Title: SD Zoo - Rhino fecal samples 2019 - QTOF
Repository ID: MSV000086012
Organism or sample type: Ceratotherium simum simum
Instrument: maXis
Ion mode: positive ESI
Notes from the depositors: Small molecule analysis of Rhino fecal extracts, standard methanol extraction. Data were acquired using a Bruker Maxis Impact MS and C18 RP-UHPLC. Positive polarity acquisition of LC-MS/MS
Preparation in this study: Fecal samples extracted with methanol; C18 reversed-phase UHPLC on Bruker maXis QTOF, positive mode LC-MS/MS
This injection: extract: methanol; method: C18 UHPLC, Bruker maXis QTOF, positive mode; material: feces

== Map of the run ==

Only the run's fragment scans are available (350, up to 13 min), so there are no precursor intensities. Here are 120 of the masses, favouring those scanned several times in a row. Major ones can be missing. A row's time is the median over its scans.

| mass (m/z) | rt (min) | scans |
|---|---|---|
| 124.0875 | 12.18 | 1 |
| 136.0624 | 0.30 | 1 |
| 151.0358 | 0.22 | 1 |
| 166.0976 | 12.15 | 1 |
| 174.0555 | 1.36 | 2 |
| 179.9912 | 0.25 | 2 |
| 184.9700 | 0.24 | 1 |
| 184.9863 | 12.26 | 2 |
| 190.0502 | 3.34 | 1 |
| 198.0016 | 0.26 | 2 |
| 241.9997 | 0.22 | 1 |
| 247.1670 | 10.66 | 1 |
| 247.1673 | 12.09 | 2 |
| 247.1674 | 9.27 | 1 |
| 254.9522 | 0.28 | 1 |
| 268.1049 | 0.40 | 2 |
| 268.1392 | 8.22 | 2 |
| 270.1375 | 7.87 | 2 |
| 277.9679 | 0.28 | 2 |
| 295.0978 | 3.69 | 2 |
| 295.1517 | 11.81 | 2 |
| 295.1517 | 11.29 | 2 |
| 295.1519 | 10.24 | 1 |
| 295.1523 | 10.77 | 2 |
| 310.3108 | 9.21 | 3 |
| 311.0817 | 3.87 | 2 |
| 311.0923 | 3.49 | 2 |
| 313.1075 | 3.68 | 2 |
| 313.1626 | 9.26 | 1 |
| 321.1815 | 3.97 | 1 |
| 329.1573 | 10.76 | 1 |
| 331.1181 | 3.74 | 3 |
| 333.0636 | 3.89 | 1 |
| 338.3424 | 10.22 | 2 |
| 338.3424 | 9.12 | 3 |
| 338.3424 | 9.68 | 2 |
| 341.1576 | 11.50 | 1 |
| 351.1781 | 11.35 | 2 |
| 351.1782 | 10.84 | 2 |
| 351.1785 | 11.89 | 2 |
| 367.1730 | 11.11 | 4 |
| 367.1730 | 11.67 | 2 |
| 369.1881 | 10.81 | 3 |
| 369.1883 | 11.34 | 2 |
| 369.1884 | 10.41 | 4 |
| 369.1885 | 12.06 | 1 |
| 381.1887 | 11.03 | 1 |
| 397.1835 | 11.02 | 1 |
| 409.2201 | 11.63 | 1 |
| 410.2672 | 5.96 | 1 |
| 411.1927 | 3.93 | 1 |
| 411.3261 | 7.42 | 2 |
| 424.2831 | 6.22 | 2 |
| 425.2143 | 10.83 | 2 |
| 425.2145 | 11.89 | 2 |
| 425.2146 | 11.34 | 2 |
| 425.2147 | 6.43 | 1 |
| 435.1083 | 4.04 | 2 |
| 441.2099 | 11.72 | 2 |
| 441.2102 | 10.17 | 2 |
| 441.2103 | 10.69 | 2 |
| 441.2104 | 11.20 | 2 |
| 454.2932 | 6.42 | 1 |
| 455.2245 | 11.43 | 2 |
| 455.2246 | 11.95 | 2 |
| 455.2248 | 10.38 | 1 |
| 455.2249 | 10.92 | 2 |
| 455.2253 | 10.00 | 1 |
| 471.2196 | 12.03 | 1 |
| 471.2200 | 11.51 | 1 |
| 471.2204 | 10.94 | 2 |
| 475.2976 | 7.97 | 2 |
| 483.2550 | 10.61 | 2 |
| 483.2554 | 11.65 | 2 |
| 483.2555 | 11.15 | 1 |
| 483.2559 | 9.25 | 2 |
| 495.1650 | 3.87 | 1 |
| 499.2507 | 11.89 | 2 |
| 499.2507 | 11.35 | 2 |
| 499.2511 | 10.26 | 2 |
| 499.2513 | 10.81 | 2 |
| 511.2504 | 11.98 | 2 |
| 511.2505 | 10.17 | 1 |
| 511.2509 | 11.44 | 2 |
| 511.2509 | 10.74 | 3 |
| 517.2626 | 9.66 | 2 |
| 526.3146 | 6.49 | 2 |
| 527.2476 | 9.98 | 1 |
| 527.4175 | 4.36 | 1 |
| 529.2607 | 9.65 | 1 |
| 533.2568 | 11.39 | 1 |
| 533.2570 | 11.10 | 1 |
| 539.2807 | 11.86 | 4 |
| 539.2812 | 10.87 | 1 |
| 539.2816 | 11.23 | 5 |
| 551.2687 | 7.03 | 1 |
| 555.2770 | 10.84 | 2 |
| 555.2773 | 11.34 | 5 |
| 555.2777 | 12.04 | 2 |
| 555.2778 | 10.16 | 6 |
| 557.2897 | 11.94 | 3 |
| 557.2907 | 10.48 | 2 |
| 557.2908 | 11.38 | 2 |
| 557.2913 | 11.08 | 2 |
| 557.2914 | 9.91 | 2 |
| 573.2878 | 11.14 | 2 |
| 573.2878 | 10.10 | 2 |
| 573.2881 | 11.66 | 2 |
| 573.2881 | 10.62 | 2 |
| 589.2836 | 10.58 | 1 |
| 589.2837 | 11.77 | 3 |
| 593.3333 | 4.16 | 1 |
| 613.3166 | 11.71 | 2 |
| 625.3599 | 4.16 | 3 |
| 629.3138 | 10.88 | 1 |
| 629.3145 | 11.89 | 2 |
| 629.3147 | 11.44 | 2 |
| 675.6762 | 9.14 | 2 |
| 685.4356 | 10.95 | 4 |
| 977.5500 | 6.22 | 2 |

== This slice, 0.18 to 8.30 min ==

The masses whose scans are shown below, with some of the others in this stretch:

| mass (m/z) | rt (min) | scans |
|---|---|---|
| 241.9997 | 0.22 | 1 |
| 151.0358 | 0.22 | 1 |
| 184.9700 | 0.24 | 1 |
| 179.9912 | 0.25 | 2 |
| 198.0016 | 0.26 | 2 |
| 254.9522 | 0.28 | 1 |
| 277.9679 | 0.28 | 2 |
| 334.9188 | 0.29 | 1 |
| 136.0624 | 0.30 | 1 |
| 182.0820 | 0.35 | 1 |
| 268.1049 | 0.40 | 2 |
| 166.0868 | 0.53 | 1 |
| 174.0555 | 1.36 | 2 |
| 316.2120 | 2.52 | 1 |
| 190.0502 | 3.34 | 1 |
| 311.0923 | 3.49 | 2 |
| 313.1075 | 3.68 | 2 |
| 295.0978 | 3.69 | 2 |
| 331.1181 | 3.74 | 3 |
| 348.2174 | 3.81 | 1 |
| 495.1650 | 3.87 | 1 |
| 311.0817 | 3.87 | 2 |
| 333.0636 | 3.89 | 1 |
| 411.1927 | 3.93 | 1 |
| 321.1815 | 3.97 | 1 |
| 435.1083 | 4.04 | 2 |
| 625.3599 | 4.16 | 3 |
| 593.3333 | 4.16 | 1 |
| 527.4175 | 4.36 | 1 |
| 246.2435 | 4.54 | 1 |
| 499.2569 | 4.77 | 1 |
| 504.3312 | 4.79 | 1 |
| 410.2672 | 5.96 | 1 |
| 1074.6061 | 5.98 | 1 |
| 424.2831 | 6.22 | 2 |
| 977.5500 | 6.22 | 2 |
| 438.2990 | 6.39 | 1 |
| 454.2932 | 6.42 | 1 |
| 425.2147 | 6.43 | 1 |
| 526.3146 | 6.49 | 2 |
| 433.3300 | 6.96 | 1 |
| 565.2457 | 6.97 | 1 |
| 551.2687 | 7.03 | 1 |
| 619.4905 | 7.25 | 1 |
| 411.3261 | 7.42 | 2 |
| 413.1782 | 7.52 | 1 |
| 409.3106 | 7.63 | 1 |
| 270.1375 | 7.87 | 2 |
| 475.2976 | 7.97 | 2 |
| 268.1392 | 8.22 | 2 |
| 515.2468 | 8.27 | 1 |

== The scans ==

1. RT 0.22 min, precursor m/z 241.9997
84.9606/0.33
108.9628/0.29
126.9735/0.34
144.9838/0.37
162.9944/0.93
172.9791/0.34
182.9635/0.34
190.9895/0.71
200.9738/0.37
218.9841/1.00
Likely inorganic or metal-containing ion. (p = 0.80)

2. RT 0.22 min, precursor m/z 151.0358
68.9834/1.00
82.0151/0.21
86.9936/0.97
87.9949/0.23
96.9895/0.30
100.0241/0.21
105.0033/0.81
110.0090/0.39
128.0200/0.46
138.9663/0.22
Reads as magnesium adduct ion (MgC5H7N2O2+). (p = 0.53)

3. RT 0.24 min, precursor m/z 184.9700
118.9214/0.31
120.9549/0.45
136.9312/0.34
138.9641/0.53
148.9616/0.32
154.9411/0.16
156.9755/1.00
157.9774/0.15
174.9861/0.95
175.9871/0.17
Likely inorganic or metal-containing ion. (p = 0.80)

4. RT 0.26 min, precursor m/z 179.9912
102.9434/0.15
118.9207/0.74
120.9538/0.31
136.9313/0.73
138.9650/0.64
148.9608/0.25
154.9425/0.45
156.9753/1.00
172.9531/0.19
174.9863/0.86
Likely inorganic or metal-containing ion. (p = 0.80)

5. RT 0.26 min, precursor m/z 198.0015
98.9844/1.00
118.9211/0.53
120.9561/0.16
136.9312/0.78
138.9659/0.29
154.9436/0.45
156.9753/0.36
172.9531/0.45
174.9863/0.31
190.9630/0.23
Likely inorganic or metal-containing ion. (p = 0.80)

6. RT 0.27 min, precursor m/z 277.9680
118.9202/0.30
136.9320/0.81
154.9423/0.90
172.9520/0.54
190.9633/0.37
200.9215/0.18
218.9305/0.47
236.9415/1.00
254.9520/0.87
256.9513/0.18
Likely inorganic or metal-containing ion. (p = 0.80)

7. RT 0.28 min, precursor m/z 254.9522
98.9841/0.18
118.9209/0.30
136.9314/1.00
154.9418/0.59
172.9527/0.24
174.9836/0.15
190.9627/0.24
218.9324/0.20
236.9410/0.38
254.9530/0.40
Likely inorganic or metal-containing ion. (p = 0.80)

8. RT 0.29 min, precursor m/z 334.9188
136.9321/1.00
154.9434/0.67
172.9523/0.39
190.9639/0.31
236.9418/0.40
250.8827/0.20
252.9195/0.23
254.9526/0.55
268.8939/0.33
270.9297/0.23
Likely inorganic or metal-containing ion. (p = 0.80)

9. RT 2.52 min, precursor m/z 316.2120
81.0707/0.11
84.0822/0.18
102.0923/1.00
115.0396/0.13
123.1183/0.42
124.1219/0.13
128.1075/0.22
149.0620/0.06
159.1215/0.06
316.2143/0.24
C16H30NO5+; most likely C16H29NO5 as [M+H]+. No structure assigned. (p = 0.90).
Structure candidates for C16H29NO5 [M+H]+, most likely first: COC(=O)CCC(=O)OCCN1C(C)(C)CC(O)CC1(C)C 0.11; CC1(C)CC(OC(=O)CCCC(=O)O)CC(C)(C)N1CCO (in silico) 0.03; COC(=O)CCC(=O)OC1CC(C)(C)N(CCO)C(C)(C)C1 (in silico) 0.03; none of these 0.83
Assigned peaks: 316.2143 C16H30NO5+ precursor; 128.1075 C7H14NO+; 115.0396 C5H7O3+; 102.0923 C5H12NO+; 81.0707 C6H9+

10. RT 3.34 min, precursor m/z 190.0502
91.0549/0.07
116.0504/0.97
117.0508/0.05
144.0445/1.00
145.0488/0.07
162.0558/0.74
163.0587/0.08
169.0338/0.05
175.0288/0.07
Tentatively Kynurenic acid, O=C(O)c1cc(=O)c2ccccc2[nH]1 or a related isomer (C10H7NO3, [M+H]+). (p = 0.52).
Structure candidates for C10H7NO3 [M+H]+, most likely first: Kynurenic acid, O=C(O)c1cc(=O)c2ccccc2[nH]1 0.48; 8-hydroxy-2-quinolinecarboxylic acid, O=C(O)c1ccc2cccc(O)c2n1 0.05; none of these 0.47
Assigned peaks: 162.0558 C9H8NO2+ (loss of CO); 144.0445 C9H6NO+ (loss of CH2O2); 116.0504 C8H6N+ (loss of C2H2O3); 91.0549 C7H7+ (loss of C3HNO3)

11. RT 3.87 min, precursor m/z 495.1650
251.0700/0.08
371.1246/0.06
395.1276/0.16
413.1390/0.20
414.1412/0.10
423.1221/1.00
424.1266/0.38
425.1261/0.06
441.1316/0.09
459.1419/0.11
Tentative composition C27H27O9+. (p = 0.52).
Assigned peaks: 459.1419 C27H23O7+ (loss of 2 H2O); 441.1316 C27H21O6+ (loss of 3 H2O); 423.1221 C27H19O5+; 413.1390 C26H21O5+; 395.1276 C26H19O4+; 251.0700 C16H11O3+

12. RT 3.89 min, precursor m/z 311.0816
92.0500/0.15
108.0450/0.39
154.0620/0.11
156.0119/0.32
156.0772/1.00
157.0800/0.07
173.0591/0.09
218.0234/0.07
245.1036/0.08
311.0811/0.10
Likely Sulfadimethoxine, COc1cc(NS(=O)(=O)c2ccc(N)cc2)nc(OC)n1 (C12H14N4O4S, [M+H]+). (p = 0.79).
Structure candidates for C12H14N4O4S [M+H]+, most likely first: Sulfadimethoxine, COc1cc(NS(=O)(=O)c2ccc(N)cc2)nc(OC)n1 0.79; sulphamoprine, COc1cc(OC)nc(NS(=O)(=O)c2ccc(N)cc2)n1 0.09; Sulfadoxine, COc1ncnc(NS(=O)(=O)c2ccc(N)cc2)c1OC 0.05; none of these 0.07
Assigned peaks: 311.0811 C12H15N4O4S+ precursor; 245.1036 C12H13N4O2+ (loss of H2O2S); 218.0234 C6H8N3O4S+ (loss of C6H7N); 156.0772 C6H10N3O2+; 156.0119 C6H6NO2S+; 154.0620 C6H8N3O2+; 108.0450 C6H6NO+; 92.0500 C6H6N+

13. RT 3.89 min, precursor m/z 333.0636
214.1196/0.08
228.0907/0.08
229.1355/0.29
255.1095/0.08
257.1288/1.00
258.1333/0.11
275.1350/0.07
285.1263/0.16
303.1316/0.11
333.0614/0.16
Elutes with scan 12, and the two masses fit one molecule, C12H14N4O4S, as [M+H]+ there and [M+Na]+ here. So this ion is probably C12H14N4NaO4S+.

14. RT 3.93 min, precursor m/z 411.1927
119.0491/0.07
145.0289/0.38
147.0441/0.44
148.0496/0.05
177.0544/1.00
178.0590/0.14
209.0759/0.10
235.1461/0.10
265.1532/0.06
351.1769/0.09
Likely COc1cc(C=CC(=O)NCCCCNC(=O)C=Cc2ccc(O)cc2)ccc1O (C23H26N2O5, [M+H]+). (p = 0.71).
Structure candidates for C23H26N2O5 [M+H]+, most likely first: COc1cc(C=CC(=O)NCCCCNC(=O)C=Cc2ccc(O)cc2)ccc1O 0.71; Coumaroyl feruloylputrescine, COc1cc(C=CC(=O)N(CCCCN)C(=O)C=Cc2ccc(O)cc2)ccc1O 0.04; none of these 0.25
Assigned peaks: 265.1532 C14H21N2O3+; 235.1461 C13H19N2O2+; 177.0544 C10H9O3+ feruloyl acylium; 147.0441 C9H7O2+ coumaroyl acylium; 145.0289 C9H5O2+; 119.0491 C8H7O+

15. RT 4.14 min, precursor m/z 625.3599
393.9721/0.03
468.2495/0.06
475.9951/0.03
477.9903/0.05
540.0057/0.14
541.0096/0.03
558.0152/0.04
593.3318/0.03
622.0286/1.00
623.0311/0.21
Composition C34H49N4O7+; not identified further. This scan alone may not settle the call. Much of the strong signal is not assigned to this ion.

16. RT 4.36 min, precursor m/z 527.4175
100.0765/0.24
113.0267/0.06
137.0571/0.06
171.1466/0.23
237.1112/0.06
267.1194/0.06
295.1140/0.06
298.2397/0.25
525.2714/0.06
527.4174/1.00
C28H55N4O5+; most likely C28H54N4O5 as [M+H]+. No structure assigned. This scan alone may not settle the call. (p = 0.90).
Assigned peaks: 527.4174 C28H55N4O5+ precursor; 298.2397 C17H32NO3+; 100.0765 C5H10NO+

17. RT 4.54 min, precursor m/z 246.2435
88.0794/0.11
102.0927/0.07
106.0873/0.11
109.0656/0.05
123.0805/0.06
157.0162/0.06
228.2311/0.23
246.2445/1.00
Composition C14H32NO2+; not identified further.

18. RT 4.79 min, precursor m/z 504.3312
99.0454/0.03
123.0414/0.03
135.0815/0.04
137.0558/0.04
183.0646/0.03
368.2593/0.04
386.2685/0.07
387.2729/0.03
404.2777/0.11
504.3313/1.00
Tentative composition C27H47NNaO6+. This scan alone may not settle the call. (p = 0.73).
Assigned peaks: 504.3313 C27H47NNaO6+ precursor; 135.0815 C9H11O+; 99.0454 C5H7O2+

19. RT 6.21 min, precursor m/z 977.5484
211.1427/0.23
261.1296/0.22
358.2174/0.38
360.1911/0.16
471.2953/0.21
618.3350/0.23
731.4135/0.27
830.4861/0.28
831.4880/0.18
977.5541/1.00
Tentatively Cyclolinopeptide E, CCC(C)C1NC(=O)C(Cc2ccccc2)NC(=O)C(C(C)CC)NC(=O)C2CCCN2C(=O)C(Cc2ccccc2)NC(=O)C(C(C)C)NC(=O)C(C(C)CC)NC(=O)C(CC[S+](C)[O-])NC1=O or a related isomer (C51H76N8O9S, [M+H]+). (p = 0.52) Likely class: Carboxylic acids and derivatives.

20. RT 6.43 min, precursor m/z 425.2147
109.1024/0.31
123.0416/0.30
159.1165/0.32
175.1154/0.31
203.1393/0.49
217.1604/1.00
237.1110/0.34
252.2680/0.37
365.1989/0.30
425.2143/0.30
Low-mass fragments fit 109.1024 C8H13+.

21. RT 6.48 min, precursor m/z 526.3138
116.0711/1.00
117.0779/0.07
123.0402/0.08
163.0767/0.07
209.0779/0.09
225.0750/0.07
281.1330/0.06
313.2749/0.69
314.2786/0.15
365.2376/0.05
Tentatively the lipid LPS 18:0 (C24H48NO9P, [M+H]+). (p = 0.62).
Assigned peaks: 313.2749 C19H37O3+; 225.0750 C11H13O5+; 163.0767 C10H11O2+; 116.0711 C5H10NO2+

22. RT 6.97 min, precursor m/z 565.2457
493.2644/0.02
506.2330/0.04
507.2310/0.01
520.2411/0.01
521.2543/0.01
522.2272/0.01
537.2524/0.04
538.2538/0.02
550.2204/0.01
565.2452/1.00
C33H33N4O5+; most likely C33H32N4O5 as [M+H]+. No structure assigned. This scan alone may not settle the call. (p = 0.70).
Structure candidates for C33H32N4O5 [M+H]+, most likely first: C=CC1=C(C)c2nc1cc1[nH]c(cc3nc(cc4[nH]c([o+]2)c(C=C)c4C)C(C)=C3CCC(=O)O)c(CCC(=O)[O-])c1C 0.11; C=Cc1c(C)c2cc3nc(c4c5nc(cc6[nH]c(cc1[nH]2)c(C)c6CC)C(C)=C5C(=O)OC(=O)C4)C(CCC(=O)O)C3 0.09; none of these 0.80
Assigned peaks: 565.2452 C33H33N4O5+ precursor; 537.2524 C32H33N4O4+ (loss of CO); 521.2543 C32H33N4O3+ (loss of CO2); 507.2310 C32H31N2O4+ (loss of CH2N2O)

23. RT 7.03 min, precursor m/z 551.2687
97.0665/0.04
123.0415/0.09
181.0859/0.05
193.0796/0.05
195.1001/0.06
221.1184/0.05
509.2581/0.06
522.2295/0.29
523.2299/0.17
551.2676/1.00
Tentative composition C33H35N4O4+. This scan alone may not settle the call. (p = 0.72).
Structure candidates for C33H34N4O4 [M+H]+, most likely first: CCCC1=C(C)c2cc3nc(cc4[nH]c(cc5[nH]c6c(c1n2)C(=O)OC(=O)c6c5C)C(CC)C4C)C(C(C)=O)=C3C 0.12; CCC1=C(C)C2=NC1=CC1=NC3=C(C(=O)OC(=O)C3=C1C)C1=NC(=CC3=NC(=C2)C(CC)=C3C)C(C)C1CCCO (in silico) 0.03; none of these 0.85
Assigned peaks: 551.2676 C33H35N4O4+ precursor; 509.2581 C31H33N4O3+ (loss of C2H2O); 221.1184 C13H17O3+

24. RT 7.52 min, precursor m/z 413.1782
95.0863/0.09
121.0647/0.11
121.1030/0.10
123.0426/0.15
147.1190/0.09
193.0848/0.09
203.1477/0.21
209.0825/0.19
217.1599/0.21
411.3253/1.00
Low-mass fragments fit 95.0863 C7H11+.

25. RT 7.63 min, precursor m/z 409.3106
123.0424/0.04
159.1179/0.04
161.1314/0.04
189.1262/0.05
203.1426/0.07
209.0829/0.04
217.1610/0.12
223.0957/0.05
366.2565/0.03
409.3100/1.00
Tentative composition C28H41O2+.

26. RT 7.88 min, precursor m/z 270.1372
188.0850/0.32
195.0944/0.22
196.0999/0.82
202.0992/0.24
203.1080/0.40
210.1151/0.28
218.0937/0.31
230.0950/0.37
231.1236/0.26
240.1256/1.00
Losses from the precursor: CH2O to 240.1256, C2H4O2 to 210.1151.

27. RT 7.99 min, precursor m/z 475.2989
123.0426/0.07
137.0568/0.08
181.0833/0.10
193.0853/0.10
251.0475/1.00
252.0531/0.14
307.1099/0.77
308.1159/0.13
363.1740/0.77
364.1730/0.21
[M+H]+ of C28H43O4P; best candidate, uncertain: bis(2,4-ditert-butylphenyl) hydrogen phosphate, CC(C)(C)c1ccc(OP(=O)(O)Oc2ccc(C(C)(C)C)cc2C(C)(C)C)c(C(C)(C)C)c1. (p = 0.67).
Structure candidates for C28H43O4P [M+H]+, most likely first: bis(2,4-ditert-butylphenyl) hydrogen phosphate, CC(C)(C)c1ccc(OP(=O)(O)Oc2ccc(C(C)(C)C)cc2C(C)(C)C)c(C(C)(C)C)c1 0.67; none of these 0.33
Assigned peaks: 363.1740 C20H28O4P+; 307.1099 C16H20O4P+

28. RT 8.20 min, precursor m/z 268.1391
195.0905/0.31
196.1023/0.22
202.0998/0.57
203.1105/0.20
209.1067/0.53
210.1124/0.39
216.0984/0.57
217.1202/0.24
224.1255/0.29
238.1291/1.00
Losses from the precursor: CH2O to 238.1291.

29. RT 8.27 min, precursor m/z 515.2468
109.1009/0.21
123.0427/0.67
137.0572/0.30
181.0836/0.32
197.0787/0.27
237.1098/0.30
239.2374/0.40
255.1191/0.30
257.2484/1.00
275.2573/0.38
Low-mass fragments fit 109.1009 C8H13+.

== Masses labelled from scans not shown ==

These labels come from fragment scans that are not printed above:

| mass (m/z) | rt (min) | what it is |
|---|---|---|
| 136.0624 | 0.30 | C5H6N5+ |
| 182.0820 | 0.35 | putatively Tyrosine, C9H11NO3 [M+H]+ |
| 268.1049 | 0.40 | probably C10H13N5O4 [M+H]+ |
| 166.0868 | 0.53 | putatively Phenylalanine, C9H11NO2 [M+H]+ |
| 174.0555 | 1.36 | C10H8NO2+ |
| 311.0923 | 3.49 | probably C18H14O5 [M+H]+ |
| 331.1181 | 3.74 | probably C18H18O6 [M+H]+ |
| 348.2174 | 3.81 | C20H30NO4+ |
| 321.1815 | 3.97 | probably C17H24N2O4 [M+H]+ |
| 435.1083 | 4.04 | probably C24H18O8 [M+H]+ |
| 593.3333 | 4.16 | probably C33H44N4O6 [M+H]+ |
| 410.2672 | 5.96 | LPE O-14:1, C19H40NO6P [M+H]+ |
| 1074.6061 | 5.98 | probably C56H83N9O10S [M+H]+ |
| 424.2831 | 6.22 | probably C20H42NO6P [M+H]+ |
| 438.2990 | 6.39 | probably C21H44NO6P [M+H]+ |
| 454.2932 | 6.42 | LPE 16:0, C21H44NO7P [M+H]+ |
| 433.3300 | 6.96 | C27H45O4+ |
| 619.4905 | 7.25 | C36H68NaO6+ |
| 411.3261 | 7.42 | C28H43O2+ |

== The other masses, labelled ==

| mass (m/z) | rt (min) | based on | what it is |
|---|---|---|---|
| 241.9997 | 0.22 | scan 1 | probably an inorganic or metal-containing ion |
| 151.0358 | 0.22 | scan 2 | probably a magnesium adduct ion |
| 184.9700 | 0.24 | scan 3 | probably an inorganic or metal-containing ion |
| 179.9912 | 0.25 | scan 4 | probably an inorganic or metal-containing ion |
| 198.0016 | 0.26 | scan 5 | probably an inorganic or metal-containing ion |
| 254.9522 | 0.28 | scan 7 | probably an inorganic or metal-containing ion |
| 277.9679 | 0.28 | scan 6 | probably an inorganic or metal-containing ion |
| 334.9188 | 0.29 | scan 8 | probably an inorganic or metal-containing ion |
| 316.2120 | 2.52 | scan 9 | probably C16H29NO5 [M+H]+ |
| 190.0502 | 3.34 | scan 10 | tentatively Kynurenic acid or an isomer, C10H7NO3 [M+H]+ |
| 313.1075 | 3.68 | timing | probably [M+H-H2O]+ of the molecule that gives 331.1181 (C18H18O6) |
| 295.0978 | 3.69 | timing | probably [M+H-2H2O]+ of the molecule that gives 331.1181 (C18H18O6) |
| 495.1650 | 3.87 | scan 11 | tentatively C27H27O9+ |
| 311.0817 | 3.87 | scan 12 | likely Sulfadimethoxine, C12H14N4O4S [M+H]+, often an added standard |
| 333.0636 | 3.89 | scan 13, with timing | probably [M+Na]+ of the molecule that gives 311.0817 (likely Sulfadimethoxine), often an added standard |
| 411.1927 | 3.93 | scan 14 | likely COc1cc(C=CC(=O)NCCCCNC(=O)C=Cc2ccc(O)cc2)ccc1O, C23H26N2O5 [M+H]+ |
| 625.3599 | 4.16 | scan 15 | probably C34H49N4O7+ (the spectrum may be mixed) |
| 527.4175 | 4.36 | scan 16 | probably C28H54N4O5 [M+H]+ |
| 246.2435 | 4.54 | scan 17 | probably C14H32NO2+ |
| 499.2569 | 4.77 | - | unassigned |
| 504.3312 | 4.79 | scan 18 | tentatively C27H47NNaO6+ |
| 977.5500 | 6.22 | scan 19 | tentatively Cyclolinopeptide E or an isomer, C51H76N8O9S [M+H]+ |
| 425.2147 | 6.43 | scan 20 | unassigned |
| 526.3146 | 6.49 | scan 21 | tentatively LPS 18:0, C24H48NO9P [M+H]+ |
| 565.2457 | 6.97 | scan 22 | probably C33H32N4O5 [M+H]+ |
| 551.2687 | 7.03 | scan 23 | tentatively C33H35N4O4+ |
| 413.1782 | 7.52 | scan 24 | unassigned |
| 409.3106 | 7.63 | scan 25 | tentatively C28H41O2+ |
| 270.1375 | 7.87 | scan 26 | unassigned |
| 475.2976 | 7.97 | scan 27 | tentatively bis(2,4-ditert-butylphenyl) hydrogen phosphate, C28H43O4P [M+H]+, usually a lab contaminant |
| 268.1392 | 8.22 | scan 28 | unassigned |
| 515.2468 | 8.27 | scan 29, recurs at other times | unassigned (perhaps background, or a peak's tail) |

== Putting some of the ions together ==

- At 3.74 min, 3 masses probably come from one molecule, C18H18O6: 331.1181 [M+H]+, 313.1075 [M+H-H2O]+ and 295.0978 [M+H-2H2O]+.
- At 3.87 min, 2 masses probably come from one molecule, likely Sulfadimethoxine (C12H14N4O4S), often an added standard: 311.0817 [M+H]+ and 333.0636 [M+Na]+.